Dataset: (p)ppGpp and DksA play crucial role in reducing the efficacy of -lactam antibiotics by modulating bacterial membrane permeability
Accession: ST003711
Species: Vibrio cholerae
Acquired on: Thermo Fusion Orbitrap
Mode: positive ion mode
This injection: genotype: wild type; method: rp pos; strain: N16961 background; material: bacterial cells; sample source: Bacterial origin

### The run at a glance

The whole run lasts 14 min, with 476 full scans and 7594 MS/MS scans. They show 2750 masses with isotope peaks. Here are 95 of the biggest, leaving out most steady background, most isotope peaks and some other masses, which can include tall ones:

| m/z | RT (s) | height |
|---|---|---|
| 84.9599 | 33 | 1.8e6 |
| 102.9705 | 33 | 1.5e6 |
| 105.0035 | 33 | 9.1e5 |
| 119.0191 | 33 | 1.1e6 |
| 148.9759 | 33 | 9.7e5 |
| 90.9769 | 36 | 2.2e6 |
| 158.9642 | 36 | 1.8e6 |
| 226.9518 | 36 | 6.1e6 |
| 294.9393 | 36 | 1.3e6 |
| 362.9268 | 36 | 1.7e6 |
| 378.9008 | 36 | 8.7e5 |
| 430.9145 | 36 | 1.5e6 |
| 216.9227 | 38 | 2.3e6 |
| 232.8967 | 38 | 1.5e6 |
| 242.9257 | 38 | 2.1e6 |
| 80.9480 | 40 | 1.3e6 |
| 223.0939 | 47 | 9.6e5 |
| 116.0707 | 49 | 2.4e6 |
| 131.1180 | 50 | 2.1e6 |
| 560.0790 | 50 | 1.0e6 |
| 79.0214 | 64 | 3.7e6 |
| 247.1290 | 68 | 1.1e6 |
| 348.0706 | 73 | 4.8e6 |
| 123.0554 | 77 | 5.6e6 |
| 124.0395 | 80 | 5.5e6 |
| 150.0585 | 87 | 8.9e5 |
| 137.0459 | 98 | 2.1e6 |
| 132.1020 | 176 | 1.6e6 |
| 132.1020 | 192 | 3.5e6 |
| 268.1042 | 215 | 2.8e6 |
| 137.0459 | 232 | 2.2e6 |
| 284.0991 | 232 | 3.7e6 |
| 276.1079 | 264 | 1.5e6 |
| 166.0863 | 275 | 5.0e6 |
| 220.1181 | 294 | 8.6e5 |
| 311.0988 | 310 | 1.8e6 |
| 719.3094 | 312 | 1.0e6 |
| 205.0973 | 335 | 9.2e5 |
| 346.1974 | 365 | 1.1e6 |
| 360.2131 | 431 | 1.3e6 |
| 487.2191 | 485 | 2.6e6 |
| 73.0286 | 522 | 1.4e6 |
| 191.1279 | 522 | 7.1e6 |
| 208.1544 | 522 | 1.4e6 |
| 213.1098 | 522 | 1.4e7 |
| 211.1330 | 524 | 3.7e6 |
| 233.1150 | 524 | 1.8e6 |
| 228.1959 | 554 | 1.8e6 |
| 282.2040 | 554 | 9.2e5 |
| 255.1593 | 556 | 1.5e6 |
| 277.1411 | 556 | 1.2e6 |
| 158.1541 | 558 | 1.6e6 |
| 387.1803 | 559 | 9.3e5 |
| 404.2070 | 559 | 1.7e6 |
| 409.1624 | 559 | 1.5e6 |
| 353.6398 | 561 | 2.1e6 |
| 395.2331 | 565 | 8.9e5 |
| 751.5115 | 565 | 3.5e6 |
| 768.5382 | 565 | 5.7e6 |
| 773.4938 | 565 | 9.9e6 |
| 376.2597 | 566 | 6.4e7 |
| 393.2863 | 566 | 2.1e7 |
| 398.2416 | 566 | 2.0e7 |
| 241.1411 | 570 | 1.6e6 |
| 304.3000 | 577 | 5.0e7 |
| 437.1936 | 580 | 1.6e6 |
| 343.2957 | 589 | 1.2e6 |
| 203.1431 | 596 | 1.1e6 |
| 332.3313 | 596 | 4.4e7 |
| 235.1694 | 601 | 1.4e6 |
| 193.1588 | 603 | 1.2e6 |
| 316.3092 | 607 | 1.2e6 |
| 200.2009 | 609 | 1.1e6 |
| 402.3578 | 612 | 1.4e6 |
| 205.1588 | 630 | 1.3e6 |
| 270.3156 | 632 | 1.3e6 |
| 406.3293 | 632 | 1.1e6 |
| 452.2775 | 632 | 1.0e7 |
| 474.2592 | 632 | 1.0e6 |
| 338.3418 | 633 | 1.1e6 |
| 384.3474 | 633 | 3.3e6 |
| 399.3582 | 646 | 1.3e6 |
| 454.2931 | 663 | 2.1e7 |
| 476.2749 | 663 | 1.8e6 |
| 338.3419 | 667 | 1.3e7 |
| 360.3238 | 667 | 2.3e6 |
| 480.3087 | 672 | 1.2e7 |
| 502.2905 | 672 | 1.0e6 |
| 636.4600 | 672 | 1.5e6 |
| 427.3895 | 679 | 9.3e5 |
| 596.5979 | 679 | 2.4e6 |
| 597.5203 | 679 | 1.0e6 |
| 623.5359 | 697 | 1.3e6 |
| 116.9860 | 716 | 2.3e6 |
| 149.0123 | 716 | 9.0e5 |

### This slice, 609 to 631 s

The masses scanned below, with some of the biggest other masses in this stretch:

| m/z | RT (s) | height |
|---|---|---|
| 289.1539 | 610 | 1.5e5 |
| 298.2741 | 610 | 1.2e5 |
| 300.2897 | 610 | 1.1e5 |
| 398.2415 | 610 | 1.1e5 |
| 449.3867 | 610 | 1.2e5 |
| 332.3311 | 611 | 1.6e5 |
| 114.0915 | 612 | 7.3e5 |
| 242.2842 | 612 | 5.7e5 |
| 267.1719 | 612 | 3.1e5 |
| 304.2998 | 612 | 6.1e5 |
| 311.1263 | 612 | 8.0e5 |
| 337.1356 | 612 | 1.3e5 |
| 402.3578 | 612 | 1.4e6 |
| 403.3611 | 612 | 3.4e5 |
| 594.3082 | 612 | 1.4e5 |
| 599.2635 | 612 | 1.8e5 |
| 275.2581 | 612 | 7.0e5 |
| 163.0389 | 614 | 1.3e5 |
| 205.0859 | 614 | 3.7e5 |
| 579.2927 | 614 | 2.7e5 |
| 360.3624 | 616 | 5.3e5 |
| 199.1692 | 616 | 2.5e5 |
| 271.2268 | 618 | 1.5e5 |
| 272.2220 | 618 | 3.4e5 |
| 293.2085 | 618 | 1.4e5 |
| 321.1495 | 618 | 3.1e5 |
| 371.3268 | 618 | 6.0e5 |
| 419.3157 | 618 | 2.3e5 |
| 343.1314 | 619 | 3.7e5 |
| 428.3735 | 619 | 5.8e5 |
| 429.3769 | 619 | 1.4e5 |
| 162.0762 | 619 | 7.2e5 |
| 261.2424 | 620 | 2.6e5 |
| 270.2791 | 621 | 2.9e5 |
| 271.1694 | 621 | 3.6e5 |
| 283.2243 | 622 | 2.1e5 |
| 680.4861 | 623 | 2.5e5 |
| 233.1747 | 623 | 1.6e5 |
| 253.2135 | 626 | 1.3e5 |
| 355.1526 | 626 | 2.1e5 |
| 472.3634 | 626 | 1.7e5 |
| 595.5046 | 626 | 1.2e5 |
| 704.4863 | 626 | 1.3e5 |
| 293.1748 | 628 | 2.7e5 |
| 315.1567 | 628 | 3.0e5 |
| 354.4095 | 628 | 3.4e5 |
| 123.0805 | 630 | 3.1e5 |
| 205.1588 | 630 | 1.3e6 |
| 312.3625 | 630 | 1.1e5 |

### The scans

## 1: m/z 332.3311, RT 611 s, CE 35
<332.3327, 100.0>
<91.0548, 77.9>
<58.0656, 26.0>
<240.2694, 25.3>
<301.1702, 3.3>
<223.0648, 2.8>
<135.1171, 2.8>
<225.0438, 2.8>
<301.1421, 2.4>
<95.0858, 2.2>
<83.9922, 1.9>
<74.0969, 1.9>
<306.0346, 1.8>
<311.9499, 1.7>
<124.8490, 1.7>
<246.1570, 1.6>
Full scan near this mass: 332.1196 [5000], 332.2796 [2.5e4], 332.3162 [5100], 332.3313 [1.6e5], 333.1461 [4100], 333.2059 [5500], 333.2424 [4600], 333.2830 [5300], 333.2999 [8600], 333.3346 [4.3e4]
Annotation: Composition C23H42N+; not identified further. Confidence 1.00.
Peak formulas, by exact mass: 58.0656 = C3H8N+ | 91.0548 = C7H7+ | 240.2694 = C16H34N+ loss of C7H8 | 332.3327 = precursor

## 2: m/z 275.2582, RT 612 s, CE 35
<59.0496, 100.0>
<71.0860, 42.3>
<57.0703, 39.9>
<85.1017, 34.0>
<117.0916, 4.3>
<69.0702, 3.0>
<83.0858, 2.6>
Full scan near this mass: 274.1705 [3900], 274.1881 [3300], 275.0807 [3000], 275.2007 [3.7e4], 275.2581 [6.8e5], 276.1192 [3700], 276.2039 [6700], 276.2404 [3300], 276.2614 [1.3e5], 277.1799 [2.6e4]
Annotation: C16H35O3+; most likely C16H34O3 as [M+H]+. No structure assigned. Confidence 0.99.
Candidates for C16H34O3 [M+H]+, with the chance of each: 1-(1-decoxypropan-2-yloxy)propan-2-ol, CCCCCCCCCCOCC(C)OCC(C)O (0.11) | CC(C)CCCC(C)CCOCC(C)OCC(C)O (in silico) (0.08) | not listed (0.81)
Peak formulas, by exact mass: 57.0703 = C4H9+ | 59.0496 = C3H7O+ | 71.0860 = C5H11+ | 85.1017 = C6H13+ | 117.0916 = C6H13O2+

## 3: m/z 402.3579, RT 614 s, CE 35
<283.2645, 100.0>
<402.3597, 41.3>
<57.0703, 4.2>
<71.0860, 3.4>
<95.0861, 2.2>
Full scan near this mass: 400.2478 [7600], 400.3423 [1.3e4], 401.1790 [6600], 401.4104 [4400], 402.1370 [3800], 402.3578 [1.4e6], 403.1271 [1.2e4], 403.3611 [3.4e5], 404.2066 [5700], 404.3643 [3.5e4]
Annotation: Composition C23H48NO4+; not identified further. Confidence 0.99.
Peak formulas, by exact mass: 57.0703 = C4H9+ | 283.2645 = C18H35O2+ | 402.3597 = precursor

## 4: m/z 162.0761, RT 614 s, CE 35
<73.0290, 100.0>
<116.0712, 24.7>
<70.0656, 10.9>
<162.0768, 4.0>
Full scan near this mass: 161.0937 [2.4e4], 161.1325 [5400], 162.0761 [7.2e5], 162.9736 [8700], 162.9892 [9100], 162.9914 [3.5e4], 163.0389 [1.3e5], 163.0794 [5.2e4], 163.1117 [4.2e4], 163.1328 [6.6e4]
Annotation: Composition C6H12NO4+; not identified further. Confidence 0.99.
Peak formulas, by exact mass: 70.0656 = C4H8N+ loss of C2H4O4 | 73.0290 = C3H5O2+ loss of C3H7NO2 | 116.0712 = C5H10NO2+ loss of CH2O2 | 162.0768 = precursor

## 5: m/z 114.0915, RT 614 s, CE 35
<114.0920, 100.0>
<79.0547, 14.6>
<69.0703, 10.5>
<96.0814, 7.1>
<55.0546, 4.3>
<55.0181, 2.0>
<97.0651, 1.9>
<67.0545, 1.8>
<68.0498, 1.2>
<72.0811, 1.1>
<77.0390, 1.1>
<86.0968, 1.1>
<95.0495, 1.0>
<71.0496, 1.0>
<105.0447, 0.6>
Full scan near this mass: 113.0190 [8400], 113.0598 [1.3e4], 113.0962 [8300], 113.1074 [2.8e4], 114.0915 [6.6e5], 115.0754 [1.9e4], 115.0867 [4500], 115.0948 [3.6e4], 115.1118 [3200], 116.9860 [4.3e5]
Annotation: Composition C6H12NO+; not identified further. Confidence 1.00.
Peak formulas, by exact mass: 55.0181 = C3H3O+ loss of C3H9N | 55.0546 = C4H7+ loss of C2H5NO | 67.0545 = C5H7+ loss of CH5NO | 68.0498 = C4H6N+ loss of C2H6O | 69.0703 = C5H9+ loss of CH3NO | 71.0496 = C4H7O+ loss of C2H5N | 72.0811 = C4H10N+ loss of C2H2O | 79.0547 = C6H7+ loss of H2O + NH3 | 86.0968 = C5H12N+ loss of CO | 96.0814 = C6H10N+ loss of H2O | 97.0651 = C6H9O+ loss of NH3 | 114.0920 = precursor

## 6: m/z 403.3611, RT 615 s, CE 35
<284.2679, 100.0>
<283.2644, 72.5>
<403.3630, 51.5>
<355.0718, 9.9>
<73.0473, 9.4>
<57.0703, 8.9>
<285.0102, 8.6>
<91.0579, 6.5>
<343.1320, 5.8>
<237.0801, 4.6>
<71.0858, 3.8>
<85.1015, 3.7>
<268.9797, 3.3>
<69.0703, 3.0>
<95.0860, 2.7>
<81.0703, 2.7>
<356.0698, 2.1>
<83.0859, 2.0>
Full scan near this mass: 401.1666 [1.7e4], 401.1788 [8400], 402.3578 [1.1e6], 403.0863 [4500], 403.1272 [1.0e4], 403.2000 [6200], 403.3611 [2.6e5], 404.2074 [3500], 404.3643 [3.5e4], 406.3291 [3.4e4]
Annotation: Composition C23H48NO4+; not identified further. The selected precursor is its M+1 isotope peak.

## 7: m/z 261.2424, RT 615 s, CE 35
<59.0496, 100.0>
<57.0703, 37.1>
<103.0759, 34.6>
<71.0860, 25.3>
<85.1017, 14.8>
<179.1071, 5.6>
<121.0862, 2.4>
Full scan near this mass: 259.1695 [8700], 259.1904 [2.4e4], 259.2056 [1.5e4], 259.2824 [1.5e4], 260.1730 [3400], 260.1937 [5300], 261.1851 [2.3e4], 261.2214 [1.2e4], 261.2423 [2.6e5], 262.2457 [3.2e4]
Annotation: C15H33O3+; most likely C15H32O3 as [M+H]+. No structure assigned. Confidence 0.97.
Candidates for C15H32O3 [M+H]+, with the chance of each: 1-[2-(2-methoxyethoxy)ethoxy]decane, CCCCCCCCCCOCCOCCOC (0.45) | not listed (0.55)
Peak formulas, by exact mass: 57.0703 = C4H9+ | 59.0496 = C3H7O+ | 71.0860 = C5H11+ | 85.1017 = C6H13+ | 103.0759 = C5H11O2+

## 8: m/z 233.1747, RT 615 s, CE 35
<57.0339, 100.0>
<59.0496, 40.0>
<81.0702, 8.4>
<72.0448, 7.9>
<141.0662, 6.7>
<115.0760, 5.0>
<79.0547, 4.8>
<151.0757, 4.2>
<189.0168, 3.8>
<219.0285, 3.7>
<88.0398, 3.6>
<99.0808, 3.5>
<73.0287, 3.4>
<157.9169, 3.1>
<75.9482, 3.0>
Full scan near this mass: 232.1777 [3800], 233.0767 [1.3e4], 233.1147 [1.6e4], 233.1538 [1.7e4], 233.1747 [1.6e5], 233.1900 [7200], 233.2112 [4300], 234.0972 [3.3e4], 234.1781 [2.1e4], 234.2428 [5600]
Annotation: Composition C12H25O4+; not identified further. Confidence 0.98.
Candidates, with the chance of each: C=CCOCC(C)OCC(C)OCC(C)O as [M+H]+ (0.05) | Tetrapropylene glycol, CC(O)COC(C)COC(C)COC(C)CO as [M+H-H2O]+ (0.05) | not listed (0.90)
Peak formulas, by exact mass: 57.0339 = C3H5O+ | 59.0496 = C3H7O+ | 79.0547 = C6H7+ | 81.0702 = C6H9+ | 115.0760 = C6H11O2+

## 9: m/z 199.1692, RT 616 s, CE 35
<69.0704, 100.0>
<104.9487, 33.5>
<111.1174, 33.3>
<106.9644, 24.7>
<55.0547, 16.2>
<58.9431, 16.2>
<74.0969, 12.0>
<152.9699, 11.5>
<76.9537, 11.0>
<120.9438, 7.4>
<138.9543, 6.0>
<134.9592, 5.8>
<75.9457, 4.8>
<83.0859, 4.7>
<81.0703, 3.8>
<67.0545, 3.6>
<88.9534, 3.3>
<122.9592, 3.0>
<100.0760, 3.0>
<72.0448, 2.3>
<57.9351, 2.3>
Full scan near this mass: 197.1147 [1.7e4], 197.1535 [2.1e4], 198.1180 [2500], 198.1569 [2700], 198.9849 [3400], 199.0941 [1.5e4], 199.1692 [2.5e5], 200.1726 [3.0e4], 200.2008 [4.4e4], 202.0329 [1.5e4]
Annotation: Composition C12H23O2+; not identified further. Confidence 1.00.
Peak formulas, by exact mass: 55.0547 = C4H7+ | 69.0704 = C5H9+ | 83.0859 = C6H11+ | 111.1174 = C8H15+ loss of C4H8O2

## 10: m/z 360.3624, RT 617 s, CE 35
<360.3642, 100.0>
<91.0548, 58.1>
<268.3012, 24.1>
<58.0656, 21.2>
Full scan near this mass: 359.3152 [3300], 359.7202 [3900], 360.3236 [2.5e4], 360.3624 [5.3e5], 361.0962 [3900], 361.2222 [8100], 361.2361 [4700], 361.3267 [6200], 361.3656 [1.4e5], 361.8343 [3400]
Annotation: Composition C25H46N+; not identified further. Confidence 1.00. Likely class: Benzene and substituted derivatives.
Peak formulas, by exact mass: 58.0656 = C3H8N+ | 91.0548 = C7H7+ | 268.3012 = C18H38N+ loss of C7H8 | 360.3642 = precursor

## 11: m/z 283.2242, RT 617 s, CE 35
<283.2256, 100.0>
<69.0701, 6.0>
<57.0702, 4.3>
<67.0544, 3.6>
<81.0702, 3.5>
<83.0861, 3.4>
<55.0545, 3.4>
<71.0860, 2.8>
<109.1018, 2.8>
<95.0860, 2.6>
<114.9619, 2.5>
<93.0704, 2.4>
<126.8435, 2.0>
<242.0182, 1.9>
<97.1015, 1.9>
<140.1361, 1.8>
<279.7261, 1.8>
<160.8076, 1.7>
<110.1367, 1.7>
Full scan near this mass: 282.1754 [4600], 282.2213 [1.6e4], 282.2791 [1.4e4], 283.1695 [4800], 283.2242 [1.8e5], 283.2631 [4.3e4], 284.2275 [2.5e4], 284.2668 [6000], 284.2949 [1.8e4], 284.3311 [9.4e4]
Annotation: C15H32NaO3+; most likely C15H32O3 as [M+Na]+. No structure assigned. Another ion of the same compound would help confirm this. Confidence 0.90.
Peak formulas, by exact mass: 55.0545 = C4H7+ | 57.0702 = C4H9+ | 67.0544 = C5H7+ | 69.0701 = C5H9+ | 71.0860 = C5H11+ | 81.0702 = C6H9+ | 83.0861 = C6H11+ | 93.0704 = C7H9+ | 95.0860 = C7H11+ | 97.1015 = C7H13+ | 109.1018 = C8H13+ | 283.2256 = precursor

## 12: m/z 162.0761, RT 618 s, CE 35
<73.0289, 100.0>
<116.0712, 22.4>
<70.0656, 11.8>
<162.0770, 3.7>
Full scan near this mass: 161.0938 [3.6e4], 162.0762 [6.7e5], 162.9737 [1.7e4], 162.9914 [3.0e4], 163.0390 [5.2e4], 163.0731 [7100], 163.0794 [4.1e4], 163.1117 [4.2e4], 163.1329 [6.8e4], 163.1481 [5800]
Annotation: Composition C6H12NO4+; not identified further. Confidence 0.99.
Peak formulas, by exact mass: 70.0656 = C4H8N+ loss of C2H4O4 | 73.0289 = C3H5O2+ loss of C3H7NO2 | 116.0712 = C5H10NO2+ loss of CH2O2 | 162.0770 = precursor

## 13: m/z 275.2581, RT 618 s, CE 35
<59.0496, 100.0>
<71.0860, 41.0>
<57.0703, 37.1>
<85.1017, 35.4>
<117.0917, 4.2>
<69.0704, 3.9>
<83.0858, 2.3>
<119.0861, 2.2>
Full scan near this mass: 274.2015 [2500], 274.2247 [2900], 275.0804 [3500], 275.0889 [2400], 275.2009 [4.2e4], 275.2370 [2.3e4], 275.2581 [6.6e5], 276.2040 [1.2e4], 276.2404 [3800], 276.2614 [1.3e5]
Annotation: C16H35O3+; most likely C16H34O3 as [M+H]+. No structure assigned. Confidence 0.98.
Candidates for C16H34O3 [M+H]+, with the chance of each: 1-(1-decoxypropan-2-yloxy)propan-2-ol, CCCCCCCCCCOCC(C)OCC(C)O (0.11) | CC(C)CCCC(C)CCOCC(C)OCC(C)O (in silico) (0.08) | not listed (0.81)
Peak formulas, by exact mass: 57.0703 = C4H9+ | 59.0496 = C3H7O+ | 71.0860 = C5H11+ | 85.1017 = C6H13+ | 117.0917 = C6H13O2+

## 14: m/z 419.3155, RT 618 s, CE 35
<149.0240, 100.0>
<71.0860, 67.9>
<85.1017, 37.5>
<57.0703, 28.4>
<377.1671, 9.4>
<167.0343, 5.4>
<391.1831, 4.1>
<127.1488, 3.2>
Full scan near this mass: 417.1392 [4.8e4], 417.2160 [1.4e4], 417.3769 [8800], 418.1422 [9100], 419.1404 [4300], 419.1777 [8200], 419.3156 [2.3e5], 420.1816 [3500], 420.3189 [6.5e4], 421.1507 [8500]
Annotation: Formula C26H42O4 ([M+H]+), rings plus double bonds: 6. No structure assigned.
Peak formulas, by exact mass: 57.0703 = C4H9+ | 71.0860 = C5H11+ | 85.1017 = C6H13+ | 149.0240 = C8H5O3+ | 167.0343 = C8H7O4+

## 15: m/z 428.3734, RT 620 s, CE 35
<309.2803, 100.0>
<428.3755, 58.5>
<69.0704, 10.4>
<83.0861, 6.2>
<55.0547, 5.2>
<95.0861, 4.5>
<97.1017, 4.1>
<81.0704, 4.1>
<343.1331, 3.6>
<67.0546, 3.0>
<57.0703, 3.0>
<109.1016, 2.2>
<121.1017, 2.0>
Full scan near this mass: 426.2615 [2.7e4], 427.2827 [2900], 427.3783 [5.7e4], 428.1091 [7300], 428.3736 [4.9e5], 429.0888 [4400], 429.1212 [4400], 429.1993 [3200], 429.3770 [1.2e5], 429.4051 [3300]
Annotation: Composition C25H50NO4+; not identified further. Confidence 0.99.
Peak formulas, by exact mass: 55.0547 = C4H7+ | 69.0704 = C5H9+ | 81.0704 = C6H9+ | 83.0861 = C6H11+ | 95.0861 = C7H11+ | 97.1017 = C7H13+ | 309.2803 = C20H37O2+ | 428.3755 = precursor

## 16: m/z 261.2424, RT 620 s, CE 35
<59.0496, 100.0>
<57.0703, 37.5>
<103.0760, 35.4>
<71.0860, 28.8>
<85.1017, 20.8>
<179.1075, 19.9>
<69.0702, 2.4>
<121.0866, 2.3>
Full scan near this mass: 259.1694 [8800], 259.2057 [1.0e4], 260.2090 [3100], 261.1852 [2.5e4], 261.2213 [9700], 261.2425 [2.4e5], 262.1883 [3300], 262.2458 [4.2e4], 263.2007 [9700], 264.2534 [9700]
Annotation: C15H33O3+; most likely C15H32O3 as [M+H]+. No structure assigned. Confidence 0.96. Likely class: Organooxygen compounds.
Candidates for C15H32O3 [M+H]+, with the chance of each: 1-[2-(2-methoxyethoxy)ethoxy]decane, CCCCCCCCCCOCCOCCOC (0.45) | not listed (0.55)
Peak formulas, by exact mass: 57.0703 = C4H9+ | 59.0496 = C3H7O+ | 71.0860 = C5H11+ | 85.1017 = C6H13+ | 103.0760 = C5H11O2+

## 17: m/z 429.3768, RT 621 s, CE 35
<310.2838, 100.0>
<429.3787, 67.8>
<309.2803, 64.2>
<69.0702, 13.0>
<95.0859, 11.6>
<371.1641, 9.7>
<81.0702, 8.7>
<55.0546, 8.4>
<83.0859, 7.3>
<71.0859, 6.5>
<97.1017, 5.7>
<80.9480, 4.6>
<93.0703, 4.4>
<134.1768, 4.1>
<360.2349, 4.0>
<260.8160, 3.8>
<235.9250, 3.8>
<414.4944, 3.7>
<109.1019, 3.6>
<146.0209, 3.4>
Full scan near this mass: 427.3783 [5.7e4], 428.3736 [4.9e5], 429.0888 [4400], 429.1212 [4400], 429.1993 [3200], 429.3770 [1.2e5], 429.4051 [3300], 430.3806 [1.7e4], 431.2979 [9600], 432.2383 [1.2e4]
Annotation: Composition C25H50NO4+; not identified further. The selected precursor is its M+1 isotope peak.

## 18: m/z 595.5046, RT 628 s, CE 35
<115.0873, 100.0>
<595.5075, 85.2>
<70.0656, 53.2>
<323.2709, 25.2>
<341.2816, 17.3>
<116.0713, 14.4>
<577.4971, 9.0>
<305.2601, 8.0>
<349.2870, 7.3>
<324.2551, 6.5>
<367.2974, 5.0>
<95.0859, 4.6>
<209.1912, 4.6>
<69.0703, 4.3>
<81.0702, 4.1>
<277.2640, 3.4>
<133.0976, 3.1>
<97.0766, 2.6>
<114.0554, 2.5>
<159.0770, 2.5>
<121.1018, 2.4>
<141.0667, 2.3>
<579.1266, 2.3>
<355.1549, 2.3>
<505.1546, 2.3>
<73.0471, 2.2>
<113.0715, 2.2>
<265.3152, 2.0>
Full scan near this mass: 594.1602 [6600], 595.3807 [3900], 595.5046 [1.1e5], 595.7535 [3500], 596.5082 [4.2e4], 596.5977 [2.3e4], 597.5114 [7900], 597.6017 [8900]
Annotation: C35H67N2O5+; most likely C35H66N2O5 as [M+H]+. No structure assigned. Confidence 0.93. Likely class: Carboxylic acids and derivatives.
Candidates for C35H66N2O5 [M+H]+, with the chance of each: CCCCCCC=CCCCCCCCC(=O)OC(CCCCCC)CCCCCCC(=O)NC(CCCN)C(=O)O (0.45) | CCCCC=CCCCCCCCC(=O)OC(CCCCCCCC)CCCCCCC(=O)NC(CCCN)C(=O)O (0.07) | not listed (0.48)
Peak formulas, by exact mass: 69.0703 = C5H9+ | 70.0656 = C4H8N+ | 81.0702 = C6H9+ | 95.0859 = C7H11+ | 115.0873 = C5H11N2O+ | 116.0713 = C5H10NO2+ | 209.1912 = C14H25O+ | 305.2601 = C19H33N2O+ | 323.2709 = C19H35N2O2+ | 324.2551 = C19H34NO3+ | 341.2816 = C19H37N2O3+ | 349.2870 = C21H37N2O2+ | 367.2974 = C21H39N2O3+ | 577.4971 = C35H65N2O4+ loss of H2O | 595.5075 = precursor

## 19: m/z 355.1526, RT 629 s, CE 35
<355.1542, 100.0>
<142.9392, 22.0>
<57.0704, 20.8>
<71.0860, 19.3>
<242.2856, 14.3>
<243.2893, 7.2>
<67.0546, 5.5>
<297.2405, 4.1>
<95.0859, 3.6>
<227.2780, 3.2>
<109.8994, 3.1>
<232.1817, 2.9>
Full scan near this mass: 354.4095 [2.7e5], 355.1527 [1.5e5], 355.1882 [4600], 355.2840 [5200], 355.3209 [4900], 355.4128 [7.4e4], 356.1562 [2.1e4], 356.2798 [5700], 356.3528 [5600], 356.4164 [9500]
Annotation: By mass alone: 95.0859 C7H11+, 71.0860 C5H11+, 67.0546 C5H7+, 57.0704 C4H9+. The spectrum may be mixed.

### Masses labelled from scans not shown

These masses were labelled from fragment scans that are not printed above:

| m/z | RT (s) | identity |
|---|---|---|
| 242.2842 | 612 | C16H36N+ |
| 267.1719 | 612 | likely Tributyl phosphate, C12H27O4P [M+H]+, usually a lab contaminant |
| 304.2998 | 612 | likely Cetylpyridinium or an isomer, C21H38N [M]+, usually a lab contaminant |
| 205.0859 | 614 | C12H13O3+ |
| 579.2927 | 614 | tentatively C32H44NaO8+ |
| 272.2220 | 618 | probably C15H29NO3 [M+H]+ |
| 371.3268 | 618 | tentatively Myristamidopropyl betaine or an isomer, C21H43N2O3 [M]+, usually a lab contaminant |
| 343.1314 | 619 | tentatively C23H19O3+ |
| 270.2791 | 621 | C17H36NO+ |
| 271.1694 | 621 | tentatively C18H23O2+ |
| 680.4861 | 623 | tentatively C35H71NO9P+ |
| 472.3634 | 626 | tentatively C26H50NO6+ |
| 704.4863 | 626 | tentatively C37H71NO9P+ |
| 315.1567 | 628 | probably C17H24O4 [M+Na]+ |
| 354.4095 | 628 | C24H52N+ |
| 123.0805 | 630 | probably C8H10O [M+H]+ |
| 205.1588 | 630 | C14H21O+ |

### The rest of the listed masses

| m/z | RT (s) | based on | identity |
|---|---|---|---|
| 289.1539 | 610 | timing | probably [M+Na]+ of the molecule that gives 267.1719 (likely Tributyl phosphate), usually a lab contaminant |
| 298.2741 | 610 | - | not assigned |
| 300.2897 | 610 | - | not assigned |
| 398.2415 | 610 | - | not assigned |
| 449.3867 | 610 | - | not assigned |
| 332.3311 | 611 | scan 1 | C23H42N+ |
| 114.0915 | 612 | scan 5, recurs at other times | C6H12NO+ (perhaps background, or a peak's tail) |
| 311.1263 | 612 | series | probably an ethoxylated polymer, one of a series with steps of C2H4O |
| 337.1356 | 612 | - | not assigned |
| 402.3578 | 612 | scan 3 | C23H48NO4+ |
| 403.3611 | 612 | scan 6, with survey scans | probably an isotope peak of 402.3578 |
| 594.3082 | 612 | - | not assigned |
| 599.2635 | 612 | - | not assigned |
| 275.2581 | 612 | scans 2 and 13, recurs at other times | probably C16H34O3 [M+H]+ (perhaps background, or a peak's tail) |
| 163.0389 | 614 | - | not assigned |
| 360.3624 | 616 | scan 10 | C25H46N+ |
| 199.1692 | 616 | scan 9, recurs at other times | C12H23O2+ (perhaps background, or a peak's tail) |
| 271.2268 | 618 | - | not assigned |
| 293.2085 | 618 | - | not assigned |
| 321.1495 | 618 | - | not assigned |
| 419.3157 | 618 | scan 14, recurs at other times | probably C26H42O4 [M+H]+ (perhaps background, or a peak's tail) |
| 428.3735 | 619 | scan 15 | C25H50NO4+ |
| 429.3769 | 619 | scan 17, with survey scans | probably an isotope peak of 428.3735 |
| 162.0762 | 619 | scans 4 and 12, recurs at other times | C6H12NO4+ (perhaps background, or a peak's tail) |
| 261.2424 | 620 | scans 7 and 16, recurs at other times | probably C15H32O3 [M+H]+ (perhaps background, or a peak's tail) |
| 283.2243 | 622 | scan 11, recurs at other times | probably C15H32O3 [M+Na]+ (perhaps background, or a peak's tail) |
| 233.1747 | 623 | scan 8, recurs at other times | C12H25O4+ (perhaps background, or a peak's tail) |
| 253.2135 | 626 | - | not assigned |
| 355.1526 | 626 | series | probably an ethoxylated polymer, one of a series with steps of C2H4O |
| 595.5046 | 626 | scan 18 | probably C35H66N2O5 [M+H]+ |
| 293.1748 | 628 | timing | probably [M+H]+ of the molecule that gives 315.1567 (C17H24O4) |
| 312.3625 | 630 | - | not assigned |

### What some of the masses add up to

- At 612 s, 2 masses probably come from one molecule, likely Tributyl phosphate (C12H27O4P), usually a lab contaminant: 267.1719 [M+H]+ and 289.1539 [M+Na]+.
- At 628 s, 2 masses probably come from one molecule, C17H24O4: 315.1567 [M+Na]+ and 293.1748 [M+H]+.